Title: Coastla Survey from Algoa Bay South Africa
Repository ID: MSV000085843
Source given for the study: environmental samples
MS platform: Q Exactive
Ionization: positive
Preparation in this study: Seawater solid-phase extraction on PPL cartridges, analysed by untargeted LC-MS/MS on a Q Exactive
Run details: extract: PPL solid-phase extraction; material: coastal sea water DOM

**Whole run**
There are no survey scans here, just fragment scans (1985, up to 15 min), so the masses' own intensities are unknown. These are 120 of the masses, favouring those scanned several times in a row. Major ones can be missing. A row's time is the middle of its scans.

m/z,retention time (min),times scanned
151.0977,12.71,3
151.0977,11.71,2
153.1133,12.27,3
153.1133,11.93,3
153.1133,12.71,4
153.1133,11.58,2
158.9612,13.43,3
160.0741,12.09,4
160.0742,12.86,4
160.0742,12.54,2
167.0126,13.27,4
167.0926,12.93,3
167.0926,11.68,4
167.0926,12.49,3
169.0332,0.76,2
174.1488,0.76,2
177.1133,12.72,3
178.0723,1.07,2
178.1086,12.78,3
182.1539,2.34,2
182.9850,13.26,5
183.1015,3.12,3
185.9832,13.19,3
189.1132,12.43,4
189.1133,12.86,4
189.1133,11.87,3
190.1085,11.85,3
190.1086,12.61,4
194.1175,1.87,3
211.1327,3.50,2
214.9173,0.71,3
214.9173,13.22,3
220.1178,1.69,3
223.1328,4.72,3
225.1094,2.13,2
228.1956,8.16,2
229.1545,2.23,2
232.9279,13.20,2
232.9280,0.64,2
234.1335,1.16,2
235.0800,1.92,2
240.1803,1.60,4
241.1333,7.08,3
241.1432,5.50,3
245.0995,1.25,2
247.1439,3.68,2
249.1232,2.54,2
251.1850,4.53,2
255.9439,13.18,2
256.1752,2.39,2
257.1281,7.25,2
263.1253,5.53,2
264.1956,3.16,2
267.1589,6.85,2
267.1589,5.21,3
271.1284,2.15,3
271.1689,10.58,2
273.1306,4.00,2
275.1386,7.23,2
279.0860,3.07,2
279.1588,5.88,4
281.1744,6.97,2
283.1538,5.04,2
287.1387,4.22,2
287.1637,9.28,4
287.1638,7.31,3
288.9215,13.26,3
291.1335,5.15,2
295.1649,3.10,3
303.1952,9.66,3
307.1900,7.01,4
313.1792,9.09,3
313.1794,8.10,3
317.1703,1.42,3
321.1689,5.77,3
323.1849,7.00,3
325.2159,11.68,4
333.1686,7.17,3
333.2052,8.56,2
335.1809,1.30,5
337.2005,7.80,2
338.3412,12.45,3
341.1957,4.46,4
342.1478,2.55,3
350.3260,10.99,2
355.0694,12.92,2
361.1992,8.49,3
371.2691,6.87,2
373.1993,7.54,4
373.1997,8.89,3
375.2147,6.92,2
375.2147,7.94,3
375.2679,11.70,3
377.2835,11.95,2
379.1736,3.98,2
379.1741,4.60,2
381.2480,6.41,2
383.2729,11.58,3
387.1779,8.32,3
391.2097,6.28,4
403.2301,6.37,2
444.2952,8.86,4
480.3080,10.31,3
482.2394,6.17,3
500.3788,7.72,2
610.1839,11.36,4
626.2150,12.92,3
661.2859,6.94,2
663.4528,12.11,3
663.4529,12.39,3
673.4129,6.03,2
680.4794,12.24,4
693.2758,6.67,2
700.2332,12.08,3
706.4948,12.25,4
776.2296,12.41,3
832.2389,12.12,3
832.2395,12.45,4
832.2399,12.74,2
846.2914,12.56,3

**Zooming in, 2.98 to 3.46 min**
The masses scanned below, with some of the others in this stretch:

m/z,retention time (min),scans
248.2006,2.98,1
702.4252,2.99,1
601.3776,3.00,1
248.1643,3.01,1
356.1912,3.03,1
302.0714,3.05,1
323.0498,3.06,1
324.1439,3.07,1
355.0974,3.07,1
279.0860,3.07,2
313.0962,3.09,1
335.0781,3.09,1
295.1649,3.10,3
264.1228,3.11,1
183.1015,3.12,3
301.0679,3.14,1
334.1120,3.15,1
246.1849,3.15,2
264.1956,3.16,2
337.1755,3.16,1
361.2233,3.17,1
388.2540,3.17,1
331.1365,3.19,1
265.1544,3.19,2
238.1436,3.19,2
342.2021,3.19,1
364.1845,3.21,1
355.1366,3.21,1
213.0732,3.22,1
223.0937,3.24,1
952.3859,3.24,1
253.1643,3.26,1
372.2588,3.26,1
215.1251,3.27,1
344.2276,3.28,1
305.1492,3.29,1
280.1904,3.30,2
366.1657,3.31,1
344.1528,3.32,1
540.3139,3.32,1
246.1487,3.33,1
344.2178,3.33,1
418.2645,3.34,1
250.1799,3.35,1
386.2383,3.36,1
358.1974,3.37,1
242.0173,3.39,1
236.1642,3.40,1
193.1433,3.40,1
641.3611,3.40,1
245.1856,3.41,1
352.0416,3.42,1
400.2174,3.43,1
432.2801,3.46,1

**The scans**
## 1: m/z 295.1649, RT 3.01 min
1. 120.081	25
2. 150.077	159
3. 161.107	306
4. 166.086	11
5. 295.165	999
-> Composition C15H23N2O4+; not identified further. A better scan would help confirm this.
Peaks: 120.081 C8H10N+ loss of C7H13NO4; 161.107 C10H13N2+ loss of C5H10O4; 295.165 C15H23N2O4+ (precursor)

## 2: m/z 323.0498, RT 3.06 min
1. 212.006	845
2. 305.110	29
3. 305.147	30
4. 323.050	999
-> Ranked ion formulas (unconfirmed): C16H16ClO3S+, score 0.12. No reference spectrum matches.

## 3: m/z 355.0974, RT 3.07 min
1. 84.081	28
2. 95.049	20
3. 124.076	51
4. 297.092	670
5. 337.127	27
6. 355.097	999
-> Fragments with one fitting formula: 124.076 C7H10NO+. Ranked ion formulas (unconfirmed): C17H21Cl2N2O2+, score 0.40. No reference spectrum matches.

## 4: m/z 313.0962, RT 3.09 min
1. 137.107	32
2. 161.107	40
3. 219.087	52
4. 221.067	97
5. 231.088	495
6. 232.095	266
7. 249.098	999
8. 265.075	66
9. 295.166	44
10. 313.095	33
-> Tentative composition C12H17N4O4S+.
Peaks: 161.107 C10H13N2+ loss of C2H4N2O4S; 219.087 C10H11N4O2+ loss of C2H6O2S; 221.067 C9H9N4O3+ loss of C3H8OS; 231.088 C11H11N4O2+; 232.095 C11H12N4O2+•; 249.098 C11H13N4O3+ loss of CH4OS; 265.075 C11H13N4O2S+ loss of CH4O2; 313.095 C12H17N4O4S+ (precursor)
Structure candidates for C12H16N4O4S [M+H]+, most likely first: CS(=O)CC1NC(c2c[nH]c3c(=O)[nH]cnc23)C(O)C1O (in silico) 10%; not listed 90%

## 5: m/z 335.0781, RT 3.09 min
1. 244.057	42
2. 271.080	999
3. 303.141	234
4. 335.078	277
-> Tentative composition C12H16N4NaO4S+. Another ion of the same compound would help confirm this.
Peaks: 271.080 C11H12N4NaO3+ loss of CH4OS; 335.078 C12H16N4NaO4S+ (precursor)

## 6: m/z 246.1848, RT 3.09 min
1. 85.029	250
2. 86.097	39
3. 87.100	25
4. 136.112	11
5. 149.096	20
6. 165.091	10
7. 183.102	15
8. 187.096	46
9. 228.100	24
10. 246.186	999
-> Composition C16H24NO+; not identified further. Another ion of the same compound would help confirm this.

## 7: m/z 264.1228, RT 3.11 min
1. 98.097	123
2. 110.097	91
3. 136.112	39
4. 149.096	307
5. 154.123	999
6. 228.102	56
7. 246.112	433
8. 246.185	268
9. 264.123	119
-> Composition C14H18NO4+; not identified further.

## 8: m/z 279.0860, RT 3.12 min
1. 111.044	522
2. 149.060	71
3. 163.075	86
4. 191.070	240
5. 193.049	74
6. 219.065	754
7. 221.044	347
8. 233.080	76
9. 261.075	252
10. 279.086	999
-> Composition C14H15O6+; not identified further.
Peaks: 111.044 C6H7O2+ loss of C8H8O4; 149.060 C9H9O2+ loss of C5H6O4; 163.075 C10H11O2+ loss of C4H4O4; 191.070 C11H11O3+ loss of C3H4O3; 193.049 C10H9O4+ loss of C4H6O2; 219.065 C12H11O4+ loss of C2H4O2; 221.044 C11H9O5+ loss of C3H6O; 233.080 C13H13O4+ loss of CH2O2; 261.075 C14H13O5+ loss of H2O; 279.086 C14H15O6+ (precursor)

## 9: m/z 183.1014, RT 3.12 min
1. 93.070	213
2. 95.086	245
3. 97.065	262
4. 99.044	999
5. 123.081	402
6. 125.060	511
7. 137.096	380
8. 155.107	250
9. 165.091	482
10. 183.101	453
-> Composition C10H15O3+; not identified further.
Peaks: 93.070 C7H9+ loss of C3H6O3; 95.086 C7H11+ loss of C3H4O3; 97.065 C6H9O+ loss of C4H6O2; 99.044 C5H7O2+ loss of C5H8O; 123.081 C8H11O+ loss of C2H4O2; 125.060 C7H9O2+ loss of C3H6O; 137.096 C9H13O+ loss of CH2O2; 155.107 C9H15O2+ loss of CO; 165.091 C10H13O2+ loss of H2O; 183.101 C10H15O3+ (precursor)

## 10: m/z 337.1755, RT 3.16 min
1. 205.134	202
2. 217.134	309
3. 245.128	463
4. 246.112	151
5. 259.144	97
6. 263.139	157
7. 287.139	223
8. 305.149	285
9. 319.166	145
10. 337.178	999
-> Tentative composition C17H25N2O5+.
Peaks: 205.134 C12H17N2O+ loss of C5H8O4; 217.134 C13H17N2O+ loss of C4H8O4; 245.128 C14H17N2O2+ loss of C3H8O3; 246.112 C14H16NO3+ loss of C3H9NO2; 259.144 C15H19N2O2+ loss of C2H6O3; 263.139 C14H19N2O3+ loss of C3H6O2; 287.139 C16H19N2O3+; 305.149 C16H21N2O4+ loss of CH4O; 319.166 C17H23N2O4+ loss of H2O; 337.178 C17H25N2O5+ (precursor)

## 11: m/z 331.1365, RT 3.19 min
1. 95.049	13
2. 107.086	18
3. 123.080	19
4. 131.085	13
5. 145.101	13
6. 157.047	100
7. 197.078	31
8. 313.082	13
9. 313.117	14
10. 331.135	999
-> Fragments with one fitting formula: 145.101 C11H13+, 131.085 C10H11+, 123.080 C8H11O+, 107.086 C8H11+, 95.049 C6H7O+. No confident formula. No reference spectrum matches.

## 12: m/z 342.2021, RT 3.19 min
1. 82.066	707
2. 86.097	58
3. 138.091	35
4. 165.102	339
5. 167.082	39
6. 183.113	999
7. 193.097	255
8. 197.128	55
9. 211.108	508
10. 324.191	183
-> Composition C16H28N3O5+; not identified further.
Peaks: 82.066 C5H8N+; 86.097 C5H12N+; 165.102 C9H13N2O+ loss of C7H15NO4; 183.113 C9H15N2O2+ loss of C7H13NO3; 193.097 C10H13N2O2+ loss of C6H15NO3; 197.128 C10H17N2O2+ loss of C6H11NO3; 211.108 C10H15N2O3+ loss of C6H13NO2; 324.191 C16H26N3O4+ loss of H2O

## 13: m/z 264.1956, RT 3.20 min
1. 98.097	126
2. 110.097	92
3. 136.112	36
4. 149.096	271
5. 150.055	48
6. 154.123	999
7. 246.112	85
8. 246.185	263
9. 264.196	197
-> Composition C16H26NO2+; not identified further.
Peaks: 98.097 C6H12N+ loss of C10H14O2; 110.097 C7H12N+ loss of C9H14O2; 149.096 C10H13O+ loss of C6H13NO; 150.055 C8H8NO2+ loss of C8H18; 154.123 C9H16NO+ loss of C7H10O; 246.185 C16H24NO+ loss of H2O; 264.196 C16H26NO2+ (precursor)

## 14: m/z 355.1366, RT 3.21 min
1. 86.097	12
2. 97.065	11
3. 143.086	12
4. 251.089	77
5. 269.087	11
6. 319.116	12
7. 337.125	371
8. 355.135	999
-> Tentative composition C15H24NaO8+.
Peaks: 251.089 C11H16NaO5+ loss of C4H8O3; 337.125 C15H22NaO7+ loss of H2O; 355.135 C15H24NaO8+ (precursor)

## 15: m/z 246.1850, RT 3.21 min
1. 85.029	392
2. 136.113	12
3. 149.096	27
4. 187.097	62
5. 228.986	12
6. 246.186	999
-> Composition C16H24NO+; not identified further. Another ion of the same compound would help confirm this.

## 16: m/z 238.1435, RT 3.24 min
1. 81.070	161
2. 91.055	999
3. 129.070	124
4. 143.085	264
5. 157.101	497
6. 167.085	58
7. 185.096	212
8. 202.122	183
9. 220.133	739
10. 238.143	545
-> Ion C13H20NO3+, likely [M+H]+ of C13H19NO3; structure open.
Peaks: 81.070 C6H9+ loss of C7H11NO3; 91.055 C7H7+ loss of C6H13NO3; 129.070 C10H9+; 143.085 C11H11+; 157.101 C12H13+; 167.085 C13H11+; 185.096 C13H13O+ loss of 2 H2O + NH3; 202.122 C13H16NO+ loss of 2 H2O; 220.133 C13H18NO2+ loss of H2O; 238.143 C13H20NO3+ (precursor)

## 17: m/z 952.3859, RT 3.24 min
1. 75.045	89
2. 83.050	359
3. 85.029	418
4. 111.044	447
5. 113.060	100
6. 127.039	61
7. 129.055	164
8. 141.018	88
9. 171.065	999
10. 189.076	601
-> Fragments with one fitting formula: 129.055 C6H9O3+, 127.039 C6H7O3+, 113.060 C6H9O2+, 111.044 C6H7O2+, 85.029 C4H5O2+, 83.050 C5H7O+, 75.045 C3H7O2+. No confident formula. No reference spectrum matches.

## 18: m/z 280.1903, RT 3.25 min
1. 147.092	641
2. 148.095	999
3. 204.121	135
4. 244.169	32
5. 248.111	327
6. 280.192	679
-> Tentative composition C16H26NO3+. A better scan would help confirm this. Some main peaks are unassigned, so the spectrum may be mixed.

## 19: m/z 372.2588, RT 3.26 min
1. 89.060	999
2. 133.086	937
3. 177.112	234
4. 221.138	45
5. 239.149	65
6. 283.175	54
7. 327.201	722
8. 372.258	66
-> Ion C16H38NO8+, likely [M+NH4]+ of C16H34O8; structure open.
Peaks: 89.060 C4H9O2+; 133.086 C6H13O3+; 177.112 C8H17O4+; 239.149 C10H23O6+ loss of C6H15NO2; 283.175 C12H27O7+ loss of C4H11NO; 327.201 C14H31O8+ loss of C2H7N; 372.258 C16H38NO8+ (precursor)
Structure candidates for C16H34O8 [M+NH4]+, most likely first: CCOCCOCCOCCOCCOCCOCCOCCO 20%; not listed 80%

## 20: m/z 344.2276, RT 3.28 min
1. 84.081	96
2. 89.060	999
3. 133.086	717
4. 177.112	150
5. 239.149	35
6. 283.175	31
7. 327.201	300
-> C14H30O8, seen as [M+NH4]+; assigned to heptaethylene glycol, OCCOCCOCCOCCOCCOCCOCCO.
Peaks: 89.060 C4H9O2+; 133.086 C6H13O3+; 177.112 C8H17O4+; 327.201 C14H31O8+ loss of NH3
Structure candidates for C14H30O8 [M+NH4]+, most likely first: heptaethylene glycol, OCCOCCOCCOCCOCCOCCOCCO 96%; not listed 4%

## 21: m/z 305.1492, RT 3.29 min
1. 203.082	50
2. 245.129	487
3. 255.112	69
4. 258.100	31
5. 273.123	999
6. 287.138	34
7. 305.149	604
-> Ion C16H21N2O4+, likely [M+H]+ of C16H20N2O4; structure open.
Peaks: 203.082 C11H11N2O2+ loss of C5H10O2; 245.129 C14H17N2O2+ loss of C2H4O2; 273.123 C15H17N2O3+ loss of CH4O; 305.149 C16H21N2O4+ (precursor)
Structure candidates for C16H20N2O4 [M+H]+, most likely first: Tomaymycin, CC=C1CC2C(OC)Nc3cc(O)c(OC)cc3C(=O)N2C1 39%; not listed 61%

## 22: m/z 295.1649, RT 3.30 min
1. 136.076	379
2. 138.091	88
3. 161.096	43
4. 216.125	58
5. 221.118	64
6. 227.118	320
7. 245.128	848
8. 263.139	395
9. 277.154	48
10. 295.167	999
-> Tentative composition C15H23N2O4+.
Peaks: 136.076 C8H10NO+ loss of C7H13NO3; 138.091 C8H12NO+ loss of C7H11NO3; 161.096 C11H13O+ loss of C4H10N2O3; 221.118 C13H17O3+ loss of C2H6N2O; 227.118 C14H15N2O+; 245.128 C14H17N2O2+; 263.139 C14H19N2O3+ loss of CH4O; 295.167 C15H23N2O4+ (precursor)

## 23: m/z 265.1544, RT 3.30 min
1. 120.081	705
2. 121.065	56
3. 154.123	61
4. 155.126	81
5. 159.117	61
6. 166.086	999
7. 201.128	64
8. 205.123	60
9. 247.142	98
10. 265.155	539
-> Composition C14H21N2O3+; not identified further.
Peaks: 120.081 C8H10N+ loss of C6H11NO3; 121.065 C8H9O+ loss of C6H12N2O2; 154.123 C9H16NO+ loss of C5H5NO2; 159.117 C12H15+ loss of C2H6N2O3; 166.086 C9H12NO2+ loss of C5H9NO; 205.123 C13H17O2+ loss of CH4N2O; 265.155 C14H21N2O3+ (precursor)

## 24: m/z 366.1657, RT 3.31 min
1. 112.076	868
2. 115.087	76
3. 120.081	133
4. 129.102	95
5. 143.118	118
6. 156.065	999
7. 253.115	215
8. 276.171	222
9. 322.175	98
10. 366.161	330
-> Ion C17H24N3O6+, likely [M+H]+ of C17H23N3O6; structure open. Class: Carboxylic acids and derivatives.
Peaks: 112.076 C6H10NO+; 115.087 C5H11N2O+; 120.081 C8H10N+; 129.102 C6H13N2O+; 143.118 C7H15N2O+; 156.065 C7H10NO3+; 276.171 C15H22N3O2+ loss of C2H2O4

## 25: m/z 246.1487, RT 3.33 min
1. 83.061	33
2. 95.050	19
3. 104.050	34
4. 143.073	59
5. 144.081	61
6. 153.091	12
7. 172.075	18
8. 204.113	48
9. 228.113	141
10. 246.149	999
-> Tentative composition C15H20NO2+.

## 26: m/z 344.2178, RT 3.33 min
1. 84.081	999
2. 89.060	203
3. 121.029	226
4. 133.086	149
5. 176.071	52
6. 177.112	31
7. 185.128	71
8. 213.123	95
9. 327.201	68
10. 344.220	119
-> Ranked ion formulas (unconfirmed): C16H30N3O5+, score 0.67. Top candidate: [M+H]+ of C16H29N3O5. If C16H30N3O5+: assigned product ions: 213.123 C10H17N2O3+, 185.128 C9H17N2O2+, 176.071 C10H10NO2+, 133.086 C6H13O3+, 121.029 C7H5O2+, 89.060 C4H9O2+, 84.081 C5H10N+. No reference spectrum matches.

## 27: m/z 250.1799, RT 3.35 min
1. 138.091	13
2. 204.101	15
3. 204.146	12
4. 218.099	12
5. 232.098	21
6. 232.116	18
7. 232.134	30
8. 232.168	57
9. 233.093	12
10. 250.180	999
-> Ion C15H24NO2+, likely [M+H]+ of C15H23NO2; structure open.

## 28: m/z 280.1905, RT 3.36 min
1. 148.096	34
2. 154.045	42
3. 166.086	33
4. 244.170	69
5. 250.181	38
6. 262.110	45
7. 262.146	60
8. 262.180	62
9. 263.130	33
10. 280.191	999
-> Ion C16H26NO3+, likely [M+H]+ of C16H25NO3; structure open.

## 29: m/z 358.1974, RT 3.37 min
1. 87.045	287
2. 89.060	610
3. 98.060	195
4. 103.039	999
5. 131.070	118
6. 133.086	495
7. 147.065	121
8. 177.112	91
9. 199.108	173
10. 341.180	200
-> Ion C16H28N3O6+, likely [M+H]+ of C16H27N3O6; structure open.
Peaks: 87.045 C4H7O2+; 89.060 C4H9O2+; 98.060 C5H8NO+; 103.039 C4H7O3+; 131.070 C6H11O3+; 133.086 C6H13O3+; 147.065 C6H11O4+; 177.112 C8H17O4+ loss of C8H11N3O2; 199.108 C9H15N2O3+ loss of C7H13NO3

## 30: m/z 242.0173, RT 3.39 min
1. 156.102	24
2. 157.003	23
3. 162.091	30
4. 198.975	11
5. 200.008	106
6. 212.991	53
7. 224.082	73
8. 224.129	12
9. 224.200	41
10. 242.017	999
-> Precursor loses C2H2O to 200.008. No confident formula. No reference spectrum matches.

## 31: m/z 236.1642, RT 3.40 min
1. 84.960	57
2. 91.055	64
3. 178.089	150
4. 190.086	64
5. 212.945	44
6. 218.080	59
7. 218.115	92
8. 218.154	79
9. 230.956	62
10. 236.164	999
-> Tentative composition C14H22NO2+.

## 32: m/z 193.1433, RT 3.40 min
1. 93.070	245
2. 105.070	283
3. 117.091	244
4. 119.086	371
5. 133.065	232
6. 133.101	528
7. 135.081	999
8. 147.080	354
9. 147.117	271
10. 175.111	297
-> Ion C9H21O4+, likely [M+H]+ of C9H20O4; structure open. Some main peaks are unassigned, so the spectrum may be mixed.

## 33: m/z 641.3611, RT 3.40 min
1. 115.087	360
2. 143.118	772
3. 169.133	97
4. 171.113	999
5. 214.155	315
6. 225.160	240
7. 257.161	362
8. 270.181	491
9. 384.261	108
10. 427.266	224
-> Tentative composition C28H49N8O9+.
Peaks: 115.087 C5H11N2O+; 143.118 C7H15N2O+; 169.133 C9H17N2O+; 171.113 C8H15N2O2+; 214.155 C10H20N3O2+; 225.160 C12H21N2O2+; 257.161 C11H21N4O3+; 270.181 C13H24N3O3+

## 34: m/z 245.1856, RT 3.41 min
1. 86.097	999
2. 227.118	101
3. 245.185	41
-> Tentatively Leucylleucine, CC(C)CC(N)C(=O)NC(CC(C)C)C(=O)O or a related isomer (C12H24N2O3, [M+H]+).
Peaks: 86.097 C5H12N+ loss of C7H13NO3; 245.185 C12H25N2O3+ (precursor)

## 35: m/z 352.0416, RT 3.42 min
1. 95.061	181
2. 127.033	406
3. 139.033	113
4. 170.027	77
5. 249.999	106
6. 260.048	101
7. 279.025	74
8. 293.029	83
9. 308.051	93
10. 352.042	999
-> Ion C14H14N3O4S2+, likely [M+H]+ of C14H13N3O4S2; structure open.
Peaks: 95.061 C5H7N2+; 127.033 C5H7N2S+; 139.033 C6H7N2S+; 170.027 C7H8NO2S+ loss of C7H6N2O2S; 249.999 C11H8NO2S2+ loss of C3H6N2O2; 260.048 C12H10N3O2S+ loss of C2H4O2S; 293.029 C12H11N3O2S2+•; 352.042 C14H14N3O4S2+ (precursor)
Structure candidates for C14H13N3O4S2 [M+H]+, most likely first: Meloxicam, Cc1cnc(NC(=O)C2=C(O)c3ccccc3S(=O)(=O)N2C)s1 34%; not listed 66%

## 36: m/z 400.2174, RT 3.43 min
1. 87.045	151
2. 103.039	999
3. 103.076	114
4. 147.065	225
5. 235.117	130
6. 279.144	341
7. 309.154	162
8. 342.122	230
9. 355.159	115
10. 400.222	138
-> Ion C16H34NO10+, likely [M+NH4]+ of C16H30O10; structure open. Class: Carboxylic acids and derivatives.
Peaks: 87.045 C4H7O2+; 103.039 C4H7O3+; 103.076 C5H11O2+; 147.065 C6H11O4+; 235.117 C10H19O6+ loss of C6H15NO4; 279.144 C12H23O7+ loss of C4H11NO3; 309.154 C13H25O8+ loss of C3H9NO2; 355.159 C14H27O10+ loss of C2H7N; 400.222 C16H34NO10+ (precursor)
Structure candidates for C16H30O10 [M+NH4]+, most likely first: COC(=O)CCOCCOCCOCCOCCOCCOCC(=O)O 14%; CCOC(=O)COCCOCCOCCOCCOCCOCC(=O)O (in silico) 11%; not listed 75%

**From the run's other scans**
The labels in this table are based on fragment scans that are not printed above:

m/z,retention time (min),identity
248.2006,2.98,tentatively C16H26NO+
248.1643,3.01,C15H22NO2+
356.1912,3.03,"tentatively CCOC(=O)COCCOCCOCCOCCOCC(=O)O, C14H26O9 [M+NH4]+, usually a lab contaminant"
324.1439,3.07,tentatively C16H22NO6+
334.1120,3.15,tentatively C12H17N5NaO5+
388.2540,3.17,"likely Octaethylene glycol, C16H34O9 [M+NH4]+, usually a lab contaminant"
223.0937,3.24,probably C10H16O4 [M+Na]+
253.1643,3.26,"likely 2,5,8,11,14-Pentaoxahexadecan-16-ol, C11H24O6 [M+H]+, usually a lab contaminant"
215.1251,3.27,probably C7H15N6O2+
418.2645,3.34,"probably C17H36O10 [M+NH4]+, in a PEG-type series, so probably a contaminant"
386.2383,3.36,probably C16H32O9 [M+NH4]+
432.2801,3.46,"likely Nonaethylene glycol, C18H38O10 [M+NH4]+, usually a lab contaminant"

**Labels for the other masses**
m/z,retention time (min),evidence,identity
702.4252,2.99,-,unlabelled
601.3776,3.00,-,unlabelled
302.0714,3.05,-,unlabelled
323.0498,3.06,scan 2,unlabelled
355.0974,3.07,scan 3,unlabelled
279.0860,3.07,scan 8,C14H15O6+
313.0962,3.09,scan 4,tentatively C12H17N4O4S+
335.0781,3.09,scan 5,tentatively C12H16N4NaO4S+
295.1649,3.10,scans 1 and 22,probably C15H23N2O4+
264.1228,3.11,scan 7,probably C14H18NO4+
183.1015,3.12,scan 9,C10H15O3+
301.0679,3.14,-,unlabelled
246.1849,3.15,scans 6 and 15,probably C16H24NO+
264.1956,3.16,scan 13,C16H26NO2+
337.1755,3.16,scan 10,tentatively C17H25N2O5+
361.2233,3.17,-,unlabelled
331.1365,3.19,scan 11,unlabelled
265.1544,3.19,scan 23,C14H21N2O3+
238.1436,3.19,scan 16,probably C13H19NO3 [M+H]+
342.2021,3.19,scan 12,C16H28N3O5+
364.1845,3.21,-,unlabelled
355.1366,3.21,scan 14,tentatively C15H24NaO8+
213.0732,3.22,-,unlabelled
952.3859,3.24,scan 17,unlabelled
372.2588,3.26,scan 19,"probably C16H34O8 [M+NH4]+, in a PEG-type series, so probably a contaminant"
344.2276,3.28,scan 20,"heptaethylene glycol, C14H30O8 [M+NH4]+, usually a lab contaminant"
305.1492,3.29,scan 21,probably C16H20N2O4 [M+H]+
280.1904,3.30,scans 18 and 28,probably C16H25NO3 [M+H]+
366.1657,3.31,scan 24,probably C17H23N3O6 [M+H]+
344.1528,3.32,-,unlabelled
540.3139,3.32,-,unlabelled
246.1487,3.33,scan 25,tentatively C15H20NO2+
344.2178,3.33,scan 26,unlabelled
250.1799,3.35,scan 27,probably C15H23NO2 [M+H]+
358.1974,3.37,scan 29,probably C16H27N3O6 [M+H]+
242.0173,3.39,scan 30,unlabelled
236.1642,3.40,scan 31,tentatively C14H22NO2+
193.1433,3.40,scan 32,probably C9H20O4 [M+H]+ (the spectrum may be mixed)
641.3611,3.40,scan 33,tentatively C28H49N8O9+
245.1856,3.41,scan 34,"tentatively Leucylleucine or an isomer, C12H24N2O3 [M+H]+"
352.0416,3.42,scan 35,probably C14H13N3O4S2 [M+H]+
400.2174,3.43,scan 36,probably C16H30O10 [M+NH4]+